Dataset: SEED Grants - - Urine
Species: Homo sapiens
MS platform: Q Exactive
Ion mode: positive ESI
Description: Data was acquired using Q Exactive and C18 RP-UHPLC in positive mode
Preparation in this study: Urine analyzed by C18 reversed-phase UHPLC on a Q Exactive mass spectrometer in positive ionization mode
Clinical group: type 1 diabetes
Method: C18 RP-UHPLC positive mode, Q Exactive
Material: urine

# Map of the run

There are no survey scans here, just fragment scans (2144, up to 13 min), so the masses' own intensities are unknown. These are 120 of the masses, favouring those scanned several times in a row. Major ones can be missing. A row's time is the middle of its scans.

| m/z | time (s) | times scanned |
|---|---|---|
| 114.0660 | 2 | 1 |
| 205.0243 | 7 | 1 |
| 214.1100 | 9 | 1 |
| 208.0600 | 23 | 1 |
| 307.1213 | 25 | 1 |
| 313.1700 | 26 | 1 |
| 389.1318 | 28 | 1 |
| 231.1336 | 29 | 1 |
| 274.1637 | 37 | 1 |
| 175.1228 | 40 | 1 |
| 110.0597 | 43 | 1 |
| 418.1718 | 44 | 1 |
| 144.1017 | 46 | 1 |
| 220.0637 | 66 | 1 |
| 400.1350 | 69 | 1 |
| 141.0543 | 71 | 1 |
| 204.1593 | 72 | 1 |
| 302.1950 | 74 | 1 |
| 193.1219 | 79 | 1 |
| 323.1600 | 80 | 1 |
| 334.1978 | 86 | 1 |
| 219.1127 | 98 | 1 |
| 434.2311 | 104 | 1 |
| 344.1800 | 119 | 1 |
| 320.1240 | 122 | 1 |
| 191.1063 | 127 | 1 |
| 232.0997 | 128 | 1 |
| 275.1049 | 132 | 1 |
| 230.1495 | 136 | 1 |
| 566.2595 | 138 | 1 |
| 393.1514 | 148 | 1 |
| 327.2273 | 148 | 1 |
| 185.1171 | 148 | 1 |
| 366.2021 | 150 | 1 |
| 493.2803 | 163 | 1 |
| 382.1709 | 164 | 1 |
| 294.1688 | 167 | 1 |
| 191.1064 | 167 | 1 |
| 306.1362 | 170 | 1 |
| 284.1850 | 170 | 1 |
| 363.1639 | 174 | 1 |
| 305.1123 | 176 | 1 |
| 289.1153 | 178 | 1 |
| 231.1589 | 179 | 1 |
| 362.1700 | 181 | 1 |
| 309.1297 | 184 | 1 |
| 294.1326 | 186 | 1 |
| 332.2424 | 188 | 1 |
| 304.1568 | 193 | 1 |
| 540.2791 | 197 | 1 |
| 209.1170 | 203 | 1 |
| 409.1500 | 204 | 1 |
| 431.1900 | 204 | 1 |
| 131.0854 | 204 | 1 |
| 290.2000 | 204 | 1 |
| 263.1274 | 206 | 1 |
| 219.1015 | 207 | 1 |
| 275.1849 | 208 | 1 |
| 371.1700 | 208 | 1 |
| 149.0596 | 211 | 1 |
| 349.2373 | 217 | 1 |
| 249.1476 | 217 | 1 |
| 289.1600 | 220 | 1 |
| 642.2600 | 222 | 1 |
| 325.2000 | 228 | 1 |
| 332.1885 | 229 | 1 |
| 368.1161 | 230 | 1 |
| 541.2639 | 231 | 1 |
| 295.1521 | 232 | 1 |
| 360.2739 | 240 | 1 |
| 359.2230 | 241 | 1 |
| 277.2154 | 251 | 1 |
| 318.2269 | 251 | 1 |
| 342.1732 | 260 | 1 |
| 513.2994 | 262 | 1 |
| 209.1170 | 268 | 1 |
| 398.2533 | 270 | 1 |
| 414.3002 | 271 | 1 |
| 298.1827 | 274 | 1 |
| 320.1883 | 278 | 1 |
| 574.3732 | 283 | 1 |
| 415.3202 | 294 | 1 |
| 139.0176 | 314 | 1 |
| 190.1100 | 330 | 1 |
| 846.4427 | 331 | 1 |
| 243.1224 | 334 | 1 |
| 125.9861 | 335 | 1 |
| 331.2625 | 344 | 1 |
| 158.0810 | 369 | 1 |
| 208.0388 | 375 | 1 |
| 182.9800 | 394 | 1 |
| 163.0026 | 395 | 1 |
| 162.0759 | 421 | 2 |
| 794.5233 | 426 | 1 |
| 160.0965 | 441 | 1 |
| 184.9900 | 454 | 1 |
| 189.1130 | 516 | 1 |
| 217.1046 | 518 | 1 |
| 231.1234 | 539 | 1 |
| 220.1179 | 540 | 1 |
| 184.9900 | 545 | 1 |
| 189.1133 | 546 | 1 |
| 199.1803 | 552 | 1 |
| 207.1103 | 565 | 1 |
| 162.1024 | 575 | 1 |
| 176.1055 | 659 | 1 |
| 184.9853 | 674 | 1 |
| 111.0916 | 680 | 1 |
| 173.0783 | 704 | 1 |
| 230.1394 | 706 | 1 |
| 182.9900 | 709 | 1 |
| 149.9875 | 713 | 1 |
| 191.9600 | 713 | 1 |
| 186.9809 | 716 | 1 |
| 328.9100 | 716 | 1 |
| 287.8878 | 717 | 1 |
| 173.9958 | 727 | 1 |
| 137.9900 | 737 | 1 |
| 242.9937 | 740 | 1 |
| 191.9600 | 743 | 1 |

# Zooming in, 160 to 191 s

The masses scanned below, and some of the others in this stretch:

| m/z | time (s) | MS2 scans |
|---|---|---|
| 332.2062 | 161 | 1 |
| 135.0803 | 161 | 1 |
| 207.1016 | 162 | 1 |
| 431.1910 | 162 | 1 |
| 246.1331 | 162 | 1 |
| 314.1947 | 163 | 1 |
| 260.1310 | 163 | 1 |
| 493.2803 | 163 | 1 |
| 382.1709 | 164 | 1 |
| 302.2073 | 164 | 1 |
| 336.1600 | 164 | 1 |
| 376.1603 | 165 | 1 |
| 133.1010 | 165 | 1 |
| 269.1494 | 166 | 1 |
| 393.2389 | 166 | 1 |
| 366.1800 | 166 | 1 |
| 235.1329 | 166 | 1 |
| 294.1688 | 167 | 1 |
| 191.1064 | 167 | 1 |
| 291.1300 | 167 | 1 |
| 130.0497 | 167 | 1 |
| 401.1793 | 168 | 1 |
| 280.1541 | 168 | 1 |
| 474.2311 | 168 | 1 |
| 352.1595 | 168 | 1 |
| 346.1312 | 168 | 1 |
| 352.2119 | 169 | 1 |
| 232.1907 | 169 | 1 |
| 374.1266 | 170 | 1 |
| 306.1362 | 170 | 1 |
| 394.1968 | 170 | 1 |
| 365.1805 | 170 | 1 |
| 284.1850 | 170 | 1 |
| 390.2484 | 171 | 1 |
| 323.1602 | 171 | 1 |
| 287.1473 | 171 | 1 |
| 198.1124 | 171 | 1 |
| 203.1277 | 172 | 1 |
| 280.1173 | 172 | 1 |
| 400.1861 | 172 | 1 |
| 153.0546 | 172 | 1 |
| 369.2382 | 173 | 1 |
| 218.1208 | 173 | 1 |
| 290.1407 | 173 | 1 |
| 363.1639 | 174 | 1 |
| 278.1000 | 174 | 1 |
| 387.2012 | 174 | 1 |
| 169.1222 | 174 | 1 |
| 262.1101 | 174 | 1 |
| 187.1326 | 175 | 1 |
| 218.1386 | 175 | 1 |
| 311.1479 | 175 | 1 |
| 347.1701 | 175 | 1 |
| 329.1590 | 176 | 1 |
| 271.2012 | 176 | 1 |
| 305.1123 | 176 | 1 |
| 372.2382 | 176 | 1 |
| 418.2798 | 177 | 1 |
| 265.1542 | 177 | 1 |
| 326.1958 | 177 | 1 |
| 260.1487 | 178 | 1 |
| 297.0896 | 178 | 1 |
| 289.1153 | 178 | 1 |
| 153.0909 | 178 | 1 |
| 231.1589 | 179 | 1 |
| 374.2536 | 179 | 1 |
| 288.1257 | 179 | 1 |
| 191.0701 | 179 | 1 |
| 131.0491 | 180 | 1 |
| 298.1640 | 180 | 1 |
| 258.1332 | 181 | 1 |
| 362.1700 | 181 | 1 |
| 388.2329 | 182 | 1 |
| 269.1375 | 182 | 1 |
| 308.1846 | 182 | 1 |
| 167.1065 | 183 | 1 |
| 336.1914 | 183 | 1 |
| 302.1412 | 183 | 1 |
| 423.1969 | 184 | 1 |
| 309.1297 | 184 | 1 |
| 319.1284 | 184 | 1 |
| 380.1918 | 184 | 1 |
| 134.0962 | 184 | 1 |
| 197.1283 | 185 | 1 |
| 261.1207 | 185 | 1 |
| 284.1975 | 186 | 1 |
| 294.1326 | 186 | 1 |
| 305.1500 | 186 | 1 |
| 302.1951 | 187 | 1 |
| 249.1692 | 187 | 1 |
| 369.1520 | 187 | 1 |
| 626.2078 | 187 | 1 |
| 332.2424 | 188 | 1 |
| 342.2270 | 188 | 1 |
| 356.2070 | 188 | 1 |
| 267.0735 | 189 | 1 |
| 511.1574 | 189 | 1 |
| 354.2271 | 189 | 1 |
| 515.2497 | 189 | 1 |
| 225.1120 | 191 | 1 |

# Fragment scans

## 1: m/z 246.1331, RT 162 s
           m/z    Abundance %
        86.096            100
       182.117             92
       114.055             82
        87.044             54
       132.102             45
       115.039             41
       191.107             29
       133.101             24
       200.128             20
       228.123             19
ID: Likely formula C11H19NO5 ([M+H]+, ion C11H20NO5+). Class: Carboxylic acids and derivatives.
Chance of each structure for C11H19NO5 [M+H]+:
- 2-(4-carboxybutanoylamino)-3-methylpentanoic acid, CCC(C)C(NC(=O)CCCC(=O)O)C(=O)O: 15%
- not listed: 85%

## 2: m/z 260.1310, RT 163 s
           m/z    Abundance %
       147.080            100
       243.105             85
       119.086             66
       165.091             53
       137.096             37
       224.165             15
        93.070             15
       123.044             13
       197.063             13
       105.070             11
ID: Composition C12H22NO3S+; not identified further.

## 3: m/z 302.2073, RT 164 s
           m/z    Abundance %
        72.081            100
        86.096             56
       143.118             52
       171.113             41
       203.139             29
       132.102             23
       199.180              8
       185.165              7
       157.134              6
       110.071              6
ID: Likely formula C14H27N3O4 ([M+H]+, ion C14H28N3O4+).
Chance of each structure for C14H27N3O4 [M+H]+:
- Ala-Val-Ile, CCC(C)C(NC(=O)C(NC(=O)C(C)N)C(C)C)C(=O)O: 17%
- Ala-Val-Leu, CC(C)CC(NC(=O)C(NC(=O)C(C)N)C(C)C)C(=O)O: 12%
- not listed: 71%

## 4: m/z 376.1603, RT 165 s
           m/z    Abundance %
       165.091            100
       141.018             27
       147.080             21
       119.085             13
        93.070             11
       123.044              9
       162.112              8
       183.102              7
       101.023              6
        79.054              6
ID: Likely formula C16H22O9 ([M+NH4]+, ion C16H26NO9+).

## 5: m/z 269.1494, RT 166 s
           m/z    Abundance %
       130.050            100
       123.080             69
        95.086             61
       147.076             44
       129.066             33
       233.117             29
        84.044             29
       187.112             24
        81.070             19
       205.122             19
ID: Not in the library, but it fragments like FA 10:2 amide of glutamine offset by -28.0313 = -C2H4. Ion C13H21N2O4+, neutral C13H20N2O4. Probably C2H4 fewer (chain two carbons shorter); the site is not known. Treat the relationship as a lead only.

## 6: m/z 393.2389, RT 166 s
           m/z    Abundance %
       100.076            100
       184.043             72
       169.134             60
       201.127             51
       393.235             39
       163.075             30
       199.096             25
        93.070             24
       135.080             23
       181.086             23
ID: Best ion formula, uncertain: C21H33N2O5+. Another ion of the same compound would help confirm this.

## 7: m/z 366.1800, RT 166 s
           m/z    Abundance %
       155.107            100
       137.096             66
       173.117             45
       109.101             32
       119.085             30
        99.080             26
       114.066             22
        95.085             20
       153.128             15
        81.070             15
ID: Low-mass fragments fit 155.107 C9H15O2+, 137.096 C9H13O+, 119.085 C9H11+, 109.101 C8H13+, 99.080 C6H11O+. Ranked ion formulas (unconfirmed): C21H24N3O3+ 0.21.

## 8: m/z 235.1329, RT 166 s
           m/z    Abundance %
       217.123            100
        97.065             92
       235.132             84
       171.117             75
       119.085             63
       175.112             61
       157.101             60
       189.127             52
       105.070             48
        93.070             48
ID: Neutral losses: H2O to 217.123, CH2O2 to 189.127, C2H4O2 to 175.112, CH2O2 + H2O to 171.117. Likely formula C14H18O3 ([M+H]+, ion C14H19O3+).

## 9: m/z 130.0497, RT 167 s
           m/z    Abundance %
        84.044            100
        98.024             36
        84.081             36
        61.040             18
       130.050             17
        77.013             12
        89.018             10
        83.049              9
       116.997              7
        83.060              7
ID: Composition C5H8NO3+; not identified further. Possibly formed in the source.

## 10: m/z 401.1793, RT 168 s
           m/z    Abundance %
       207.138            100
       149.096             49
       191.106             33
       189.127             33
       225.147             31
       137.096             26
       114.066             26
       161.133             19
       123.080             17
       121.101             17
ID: Likely formula C19H28O9 ([M+H]+, ion C19H29O9+).

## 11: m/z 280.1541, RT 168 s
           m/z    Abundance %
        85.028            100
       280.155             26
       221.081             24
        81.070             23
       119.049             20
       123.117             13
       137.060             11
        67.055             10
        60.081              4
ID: Composition C15H22NO4+; not identified further. Class: Benzene and substituted derivatives.

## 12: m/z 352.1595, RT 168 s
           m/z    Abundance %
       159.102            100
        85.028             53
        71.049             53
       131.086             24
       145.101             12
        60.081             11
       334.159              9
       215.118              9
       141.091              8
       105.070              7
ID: Low-mass fragments fit 159.102 C8H15O3+, 145.101 C11H13+, 131.086 C10H11+, 85.028 C4H5O2+, 71.049 C4H7O+.

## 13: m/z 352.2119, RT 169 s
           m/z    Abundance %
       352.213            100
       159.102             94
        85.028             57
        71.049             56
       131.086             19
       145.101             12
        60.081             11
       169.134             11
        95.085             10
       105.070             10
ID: A weak lead: CAR 12:4;O, C19H29NO5, [M+H]+.

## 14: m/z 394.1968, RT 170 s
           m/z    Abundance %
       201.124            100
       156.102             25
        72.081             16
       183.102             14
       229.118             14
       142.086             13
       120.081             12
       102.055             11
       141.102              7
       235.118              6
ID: Best ion formula, uncertain: C19H28N3O6+. A better scan would help confirm this.

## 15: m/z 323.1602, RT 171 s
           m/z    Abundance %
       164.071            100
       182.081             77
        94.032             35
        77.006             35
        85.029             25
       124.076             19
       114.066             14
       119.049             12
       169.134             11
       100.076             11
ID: Best ion formula, uncertain: C16H23N2O5+.
Chance of each structure for C16H22N2O5 [M+H]+:
- CCC(C)NC(=O)COC(=O)CN1C(=O)C2CC=CCC2C1=O: 4%
- CC(C)(C)NC(=O)COC(=O)CN1C(=O)C2CC=CCC2C1=O: 4%
- CC(C)CNC(=O)COC(=O)CN1C(=O)C2CC=CCC2C1=O: 4%
- CCCCNC(=O)COC(=O)CN1C(=O)C2CC=CCC2C1=O: 3%
- not listed: 85%

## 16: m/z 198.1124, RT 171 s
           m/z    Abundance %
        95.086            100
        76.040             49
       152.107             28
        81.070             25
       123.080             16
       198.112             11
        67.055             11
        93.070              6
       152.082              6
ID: Composition C10H16NO3+; not identified further. Class: Carboxylic acids and derivatives.

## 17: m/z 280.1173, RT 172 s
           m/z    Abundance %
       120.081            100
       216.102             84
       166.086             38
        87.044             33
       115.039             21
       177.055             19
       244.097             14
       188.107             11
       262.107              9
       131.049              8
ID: Likely formula C14H17NO5 ([M+H]+, ion C14H18NO5+). Class: Carboxylic acids and derivatives.
Chance of each structure for C14H17NO5 [M+H]+:
- 5-[[(1S)-1-carboxy-2-phenylethyl]amino]-5-oxopentanoic acid, O=C(O)CCCC(=O)NC(Cc1ccccc1)C(=O)O: 14%
- CC(CC(=O)NC(Cc1ccccc1)C(=O)O)C(=O)O (in silico): 4%
- CC(CC(=O)O)C(=O)NC(Cc1ccccc1)C(=O)O (in silico): 4%
- not listed: 78%

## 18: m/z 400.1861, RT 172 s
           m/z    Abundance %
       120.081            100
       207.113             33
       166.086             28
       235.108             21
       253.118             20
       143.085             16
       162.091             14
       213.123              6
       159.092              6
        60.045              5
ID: [M+H]+ of C21H25N3O5; probably Phe-Ser-Phe, NC(Cc1ccccc1)C(=O)NC(CO)C(=O)NC(Cc1ccccc1)C(=O)O or a near isomer. Class: Polypeptides.

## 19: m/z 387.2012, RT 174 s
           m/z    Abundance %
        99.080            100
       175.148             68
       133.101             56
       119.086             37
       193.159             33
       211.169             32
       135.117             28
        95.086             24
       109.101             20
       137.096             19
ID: Composition C19H31O8+; not identified further.

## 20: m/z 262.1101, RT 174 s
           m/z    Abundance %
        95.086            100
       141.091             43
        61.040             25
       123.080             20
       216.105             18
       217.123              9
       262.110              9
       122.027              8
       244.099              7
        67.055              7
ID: Likely formula C11H19NO4S ([M+H]+, ion C11H20NO4S+). Class: Carboxylic acids and derivatives.

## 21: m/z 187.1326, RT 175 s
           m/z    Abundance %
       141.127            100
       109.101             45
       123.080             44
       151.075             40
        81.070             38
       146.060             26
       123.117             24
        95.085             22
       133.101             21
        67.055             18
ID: Likely formula C10H18O3 ([M+H]+, ion C10H19O3+).
Chance of each structure for C10H18O3 [M+H]+:
- 5-Oxodecanoic acid, CCCCCC(=O)CCCC(=O)O: 11%
- not listed: 89%

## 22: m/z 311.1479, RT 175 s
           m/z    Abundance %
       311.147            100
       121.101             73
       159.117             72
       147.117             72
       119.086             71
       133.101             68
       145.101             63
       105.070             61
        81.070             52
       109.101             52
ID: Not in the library, but it fragments like Verrucarol (CC1=CC2OC3CC(O)C(C)(C2(CO)CC1)C31CO1) offset by +43.9898 = +CO2. So [M+H]+ of C16H22O6. The formula is firmer than the structure.

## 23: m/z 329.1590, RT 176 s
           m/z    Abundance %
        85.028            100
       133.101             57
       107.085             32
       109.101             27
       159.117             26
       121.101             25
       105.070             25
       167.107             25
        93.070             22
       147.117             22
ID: Composition C16H25O7+; not identified further.

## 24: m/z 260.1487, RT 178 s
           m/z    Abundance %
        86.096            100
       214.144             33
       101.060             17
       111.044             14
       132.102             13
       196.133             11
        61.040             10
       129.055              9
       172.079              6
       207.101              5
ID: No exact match. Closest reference: 3-hydroxypentanoyl leucine, CCC(O)CC(=O)NC(CC(C)C)C(=O)O ([M+H]+ 232.1543), shifted by +27.9949 (+CO). Formula C12H21NO5, [M+H]+. The scaffold is a hypothesis.

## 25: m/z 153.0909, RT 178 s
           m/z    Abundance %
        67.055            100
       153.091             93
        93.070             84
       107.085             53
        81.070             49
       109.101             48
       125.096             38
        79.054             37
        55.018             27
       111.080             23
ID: Composition C9H13O2+; not identified further.

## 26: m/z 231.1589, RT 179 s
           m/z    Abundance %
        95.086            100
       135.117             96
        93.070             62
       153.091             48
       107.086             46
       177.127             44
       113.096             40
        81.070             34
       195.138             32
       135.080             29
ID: Neutral losses: 2 H2O to 195.138, 3 H2O to 177.127. Low-mass fragments fit 113.096 C7H13O+, 95.086 C7H11+, 81.070 C6H9+.

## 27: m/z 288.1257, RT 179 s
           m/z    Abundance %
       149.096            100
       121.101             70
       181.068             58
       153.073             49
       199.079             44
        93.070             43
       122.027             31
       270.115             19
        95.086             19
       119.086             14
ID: Composition C13H22NO4S+; not identified further.

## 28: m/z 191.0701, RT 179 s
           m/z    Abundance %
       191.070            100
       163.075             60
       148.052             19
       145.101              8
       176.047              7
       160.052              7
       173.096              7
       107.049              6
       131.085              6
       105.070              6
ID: Composition C11H11O3+; not identified further.

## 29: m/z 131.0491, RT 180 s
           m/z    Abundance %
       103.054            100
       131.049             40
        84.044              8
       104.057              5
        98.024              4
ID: Composition C9H7O+; not identified further.
Chance of each structure:
- Indenone, O=C1C=Cc2ccccc21 as [M+H]+: 5%
- Cinnamic acid, O=C(O)C=Cc1ccccc1 as [M+H-H2O]+: 5%
- not listed: 90%

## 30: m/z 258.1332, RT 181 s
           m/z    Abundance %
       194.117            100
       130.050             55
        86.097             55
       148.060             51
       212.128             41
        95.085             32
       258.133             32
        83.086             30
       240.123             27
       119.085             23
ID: Likely formula C12H19NO5 ([M+H]+, ion C12H20NO5+). Class: Carboxylic acids and derivatives.
Chance of each structure for C12H19NO5 [M+H]+:
- 2-[[(E)-hept-2-enoyl]amino]pentanedioic acid, CCCCC=CC(=O)NC(CCC(=O)O)C(=O)O: 18%
- CCC(C)C(NC(=O)CC=CCC(=O)O)C(=O)O (in silico): 3%
- not listed: 79%

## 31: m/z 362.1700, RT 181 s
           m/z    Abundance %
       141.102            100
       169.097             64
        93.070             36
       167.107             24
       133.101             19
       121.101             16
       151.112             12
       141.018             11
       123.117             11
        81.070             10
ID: Formula only (level 4): C18H23N3O5, [M+H]+.

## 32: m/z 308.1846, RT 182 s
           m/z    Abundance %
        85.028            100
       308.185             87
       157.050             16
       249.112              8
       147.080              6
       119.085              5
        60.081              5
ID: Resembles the [M]+ spectrum of CAR 4:0 (m/z 232.1543); the precursor differs by +C6H4. That gives C17H26NO4+. The formula is firmer than the structure.

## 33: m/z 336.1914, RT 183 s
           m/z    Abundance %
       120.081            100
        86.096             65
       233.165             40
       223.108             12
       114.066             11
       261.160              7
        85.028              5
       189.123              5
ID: Likely formula C17H25N3O4 ([M+H]+, ion C17H26N3O4+). Class: Polypeptides.
Chance of each structure for C17H25N3O4 [M+H]+:
- Ile-Phe-Gly, CCC(C)C(N)C(=O)NC(Cc1ccccc1)C(=O)NCC(=O)O: 48%
- not listed: 52%

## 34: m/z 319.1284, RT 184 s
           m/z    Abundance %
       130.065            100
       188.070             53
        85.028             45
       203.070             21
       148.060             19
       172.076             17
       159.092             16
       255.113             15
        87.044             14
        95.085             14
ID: Level 4: C16H18N2O5 | [M+H]+.

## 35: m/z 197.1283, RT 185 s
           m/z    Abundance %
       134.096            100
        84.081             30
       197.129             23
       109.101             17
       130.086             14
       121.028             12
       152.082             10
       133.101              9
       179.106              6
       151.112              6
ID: Likely formula C10H16N2O2 ([M+H]+, ion C10H17N2O2+). Class: Carboxylic acids and derivatives.
Chance of each structure for C10H16N2O2 [M+H]+:
- alpha-Amino-1H-pyrrole-1-hexanoic acid, NC(CCCCn1cccc1)C(=O)O: 35%
- Amyclenomycin, NC1C=CC(CCC(N)C(=O)O)C=C1: 11%
- not listed: 54%

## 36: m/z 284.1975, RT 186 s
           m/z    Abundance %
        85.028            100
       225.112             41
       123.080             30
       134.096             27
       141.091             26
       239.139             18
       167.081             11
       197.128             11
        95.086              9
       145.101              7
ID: Neutral losses: C2H7N to 239.139. Low-mass fragments fit 167.081 C8H11N2O2+, 141.091 C8H13O2+, 134.096 C9H12N+, 123.080 C8H11O+, 85.028 C4H5O2+. Ranked ion formulas (unconfirmed): C12H31NO4P+ 0.14.

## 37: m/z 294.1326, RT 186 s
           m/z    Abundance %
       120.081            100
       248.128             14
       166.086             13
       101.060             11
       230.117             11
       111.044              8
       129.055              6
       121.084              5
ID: Likely formula C15H19NO5 ([M+H]+, ion C15H20NO5+). Class: Carboxylic acids and derivatives.
Chance of each structure for C15H19NO5 [M+H]+:
- 6-[(1-carboxy-2-phenylethyl)amino]-6-oxohexanoic acid, O=C(O)CCCCC(=O)NC(Cc1ccccc1)C(=O)O (in silico): 22%
- not listed: 78%

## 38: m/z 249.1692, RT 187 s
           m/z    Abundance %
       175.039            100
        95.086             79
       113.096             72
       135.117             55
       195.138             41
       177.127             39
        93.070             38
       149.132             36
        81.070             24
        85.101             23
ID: Neutral losses: 3 H2O to 195.138. Low-mass fragments fit 113.096 C7H13O+, 93.070 C7H9+, 85.101 C6H13+, 81.070 C6H9+.

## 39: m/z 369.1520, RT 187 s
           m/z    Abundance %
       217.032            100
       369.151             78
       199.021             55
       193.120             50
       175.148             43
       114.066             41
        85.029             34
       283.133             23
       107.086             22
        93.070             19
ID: Likely formula C16H26O8 ([M+Na]+, ion C16H26NaO8+).

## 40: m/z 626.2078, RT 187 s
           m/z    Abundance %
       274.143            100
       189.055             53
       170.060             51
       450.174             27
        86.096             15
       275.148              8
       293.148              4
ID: Likely formula C28H35NO15 ([M+H]+, ion C28H36NO15+).

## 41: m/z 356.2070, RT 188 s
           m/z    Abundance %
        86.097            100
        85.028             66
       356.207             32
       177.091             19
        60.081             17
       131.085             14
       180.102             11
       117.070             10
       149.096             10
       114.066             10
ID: [M+H]+ of CAR 11:3;O2, C18H29NO6 (rule-based lipid annotation).

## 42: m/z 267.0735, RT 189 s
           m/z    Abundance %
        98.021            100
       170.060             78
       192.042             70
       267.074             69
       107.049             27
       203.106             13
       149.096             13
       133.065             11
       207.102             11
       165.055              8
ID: Likely formula C13H12N2O3 ([M+Na]+, ion C13H12N2NaO3+).
Chance of each structure for C13H12N2O3 [M+Na]+:
- Indolyl-3-acryloylglycine, O=C(O)CNC(=O)C=Cc1c[nH]c2ccccc12: 18%
- 2-[3-(1H-indol-2-yl)prop-2-enoylamino]acetic acid, O=C(O)CNC(=O)C=Cc1cc2ccccc2[nH]1: 18%
- not listed: 64%

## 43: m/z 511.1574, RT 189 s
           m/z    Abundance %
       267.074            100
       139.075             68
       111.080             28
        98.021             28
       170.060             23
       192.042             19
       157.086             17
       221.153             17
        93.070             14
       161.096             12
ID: Appears at about the same time as scan 42, and together they fit one molecule, C13H12N2O3, as [M+Na]+ there and [2M+Na]+ here. That would make the ion C26H24N4NaO6+.

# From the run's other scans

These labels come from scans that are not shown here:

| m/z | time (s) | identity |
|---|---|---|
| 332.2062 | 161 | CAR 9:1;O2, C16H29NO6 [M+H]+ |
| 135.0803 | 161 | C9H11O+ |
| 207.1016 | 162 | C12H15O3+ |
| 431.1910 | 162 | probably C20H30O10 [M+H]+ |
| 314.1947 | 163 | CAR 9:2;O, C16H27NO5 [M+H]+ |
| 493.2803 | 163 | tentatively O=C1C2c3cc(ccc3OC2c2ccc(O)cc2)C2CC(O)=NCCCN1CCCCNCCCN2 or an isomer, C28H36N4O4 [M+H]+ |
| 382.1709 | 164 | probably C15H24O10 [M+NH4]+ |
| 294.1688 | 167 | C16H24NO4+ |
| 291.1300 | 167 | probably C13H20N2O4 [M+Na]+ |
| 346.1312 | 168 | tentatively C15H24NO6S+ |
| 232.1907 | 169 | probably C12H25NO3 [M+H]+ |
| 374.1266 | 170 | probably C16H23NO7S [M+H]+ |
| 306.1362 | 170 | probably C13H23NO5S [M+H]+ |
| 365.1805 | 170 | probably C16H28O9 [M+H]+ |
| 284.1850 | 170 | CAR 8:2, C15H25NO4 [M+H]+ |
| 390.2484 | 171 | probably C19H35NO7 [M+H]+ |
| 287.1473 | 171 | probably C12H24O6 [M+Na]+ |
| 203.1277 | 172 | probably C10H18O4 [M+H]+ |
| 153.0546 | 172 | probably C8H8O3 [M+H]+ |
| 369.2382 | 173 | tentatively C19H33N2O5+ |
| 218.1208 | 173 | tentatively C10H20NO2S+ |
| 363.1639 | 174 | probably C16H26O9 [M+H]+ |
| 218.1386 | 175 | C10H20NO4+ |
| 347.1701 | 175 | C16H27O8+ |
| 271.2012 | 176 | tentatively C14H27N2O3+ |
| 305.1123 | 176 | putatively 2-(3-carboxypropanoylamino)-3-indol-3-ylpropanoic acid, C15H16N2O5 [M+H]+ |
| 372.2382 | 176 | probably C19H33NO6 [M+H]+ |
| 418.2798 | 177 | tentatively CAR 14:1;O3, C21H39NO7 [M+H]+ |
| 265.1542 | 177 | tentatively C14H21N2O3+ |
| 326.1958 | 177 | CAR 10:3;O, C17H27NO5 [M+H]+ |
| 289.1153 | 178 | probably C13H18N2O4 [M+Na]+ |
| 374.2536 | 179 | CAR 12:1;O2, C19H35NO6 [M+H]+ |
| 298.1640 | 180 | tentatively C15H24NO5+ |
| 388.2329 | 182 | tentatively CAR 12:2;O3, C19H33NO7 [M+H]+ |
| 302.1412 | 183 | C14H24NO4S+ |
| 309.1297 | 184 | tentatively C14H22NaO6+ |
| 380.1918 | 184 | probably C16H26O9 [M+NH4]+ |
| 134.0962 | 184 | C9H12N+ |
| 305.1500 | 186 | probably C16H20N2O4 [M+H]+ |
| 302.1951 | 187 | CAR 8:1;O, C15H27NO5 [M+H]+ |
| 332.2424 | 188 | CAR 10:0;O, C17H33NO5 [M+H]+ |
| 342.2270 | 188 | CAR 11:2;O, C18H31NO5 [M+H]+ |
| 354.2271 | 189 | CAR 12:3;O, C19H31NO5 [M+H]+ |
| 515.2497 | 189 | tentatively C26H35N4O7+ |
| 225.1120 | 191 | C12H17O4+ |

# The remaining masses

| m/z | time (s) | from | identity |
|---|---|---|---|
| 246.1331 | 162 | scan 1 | probably C11H19NO5 [M+H]+ |
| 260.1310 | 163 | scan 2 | C12H22NO3S+ |
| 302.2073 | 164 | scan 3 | probably C14H27N3O4 [M+H]+ |
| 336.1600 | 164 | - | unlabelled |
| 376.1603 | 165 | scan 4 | probably C16H22O9 [M+NH4]+ |
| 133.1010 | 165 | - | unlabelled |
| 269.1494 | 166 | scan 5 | C13H21N2O4+ |
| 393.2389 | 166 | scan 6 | tentatively C21H33N2O5+ |
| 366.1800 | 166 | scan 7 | unlabelled |
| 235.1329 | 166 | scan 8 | probably C14H18O3 [M+H]+ |
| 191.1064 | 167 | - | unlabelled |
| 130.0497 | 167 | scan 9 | C5H8NO3+ |
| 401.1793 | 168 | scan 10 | probably C19H28O9 [M+H]+ |
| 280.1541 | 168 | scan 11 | C15H22NO4+ |
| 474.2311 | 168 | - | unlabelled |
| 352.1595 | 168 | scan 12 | unlabelled |
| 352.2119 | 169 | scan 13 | tentatively CAR 12:4;O, C19H29NO5 [M+H]+ |
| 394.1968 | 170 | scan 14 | tentatively C19H28N3O6+ |
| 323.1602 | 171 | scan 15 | tentatively C16H23N2O5+ |
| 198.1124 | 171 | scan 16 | C10H16NO3+ |
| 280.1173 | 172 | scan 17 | probably C14H17NO5 [M+H]+ |
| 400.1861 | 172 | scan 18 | likely Phe-Ser-Phe or an isomer, C21H25N3O5 [M+H]+ |
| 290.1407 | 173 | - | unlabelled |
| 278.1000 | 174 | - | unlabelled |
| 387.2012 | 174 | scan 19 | C19H31O8+ |
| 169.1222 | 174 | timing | probably [M+H-H2O]+ of the molecule that gives 187.1326 (C10H18O3) |
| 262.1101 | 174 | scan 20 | probably C11H19NO4S [M+H]+ |
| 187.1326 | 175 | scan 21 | probably C10H18O3 [M+H]+ |
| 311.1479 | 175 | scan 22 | probably C16H22O6 [M+H]+ |
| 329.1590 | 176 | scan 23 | C16H25O7+ |
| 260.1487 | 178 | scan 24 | probably C12H21NO5 [M+H]+ |
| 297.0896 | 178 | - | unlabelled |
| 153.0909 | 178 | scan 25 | C9H13O2+ |
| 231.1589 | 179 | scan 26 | unlabelled |
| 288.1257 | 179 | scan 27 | C13H22NO4S+ |
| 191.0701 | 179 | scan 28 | C11H11O3+ |
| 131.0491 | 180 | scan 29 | C9H7O+ |
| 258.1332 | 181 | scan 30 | probably C12H19NO5 [M+H]+ |
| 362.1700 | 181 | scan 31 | probably C18H23N3O5 [M+H]+ |
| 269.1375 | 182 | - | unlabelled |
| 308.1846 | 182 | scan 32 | C17H26NO4+ |
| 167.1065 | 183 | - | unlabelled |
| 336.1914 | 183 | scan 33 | probably C17H25N3O4 [M+H]+ |
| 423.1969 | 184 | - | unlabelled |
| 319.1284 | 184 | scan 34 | probably C16H18N2O5 [M+H]+ |
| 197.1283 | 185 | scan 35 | probably C10H16N2O2 [M+H]+ |
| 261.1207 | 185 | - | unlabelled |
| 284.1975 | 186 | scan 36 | unlabelled |
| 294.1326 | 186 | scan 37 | probably C15H19NO5 [M+H]+ |
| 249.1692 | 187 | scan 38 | unlabelled |
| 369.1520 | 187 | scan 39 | probably C16H26O8 [M+Na]+ |
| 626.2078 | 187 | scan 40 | probably C28H35NO15 [M+H]+ |
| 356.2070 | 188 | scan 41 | CAR 11:3;O2, C18H29NO6 [M+H]+ |
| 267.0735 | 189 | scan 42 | probably C13H12N2O3 [M+Na]+ |
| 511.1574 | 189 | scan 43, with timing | probably [2M+Na]+ of the molecule that gives 267.0735 (C13H12N2O3) |

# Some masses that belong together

- At 175 s, 2 masses probably come from one molecule, C10H18O3: 187.1326 [M+H]+ and 169.1222 [M+H-H2O]+.
- At 189 s, 2 masses probably come from one molecule, C13H12N2O3: 267.0735 [M+Na]+ and 511.1574 [2M+Na]+.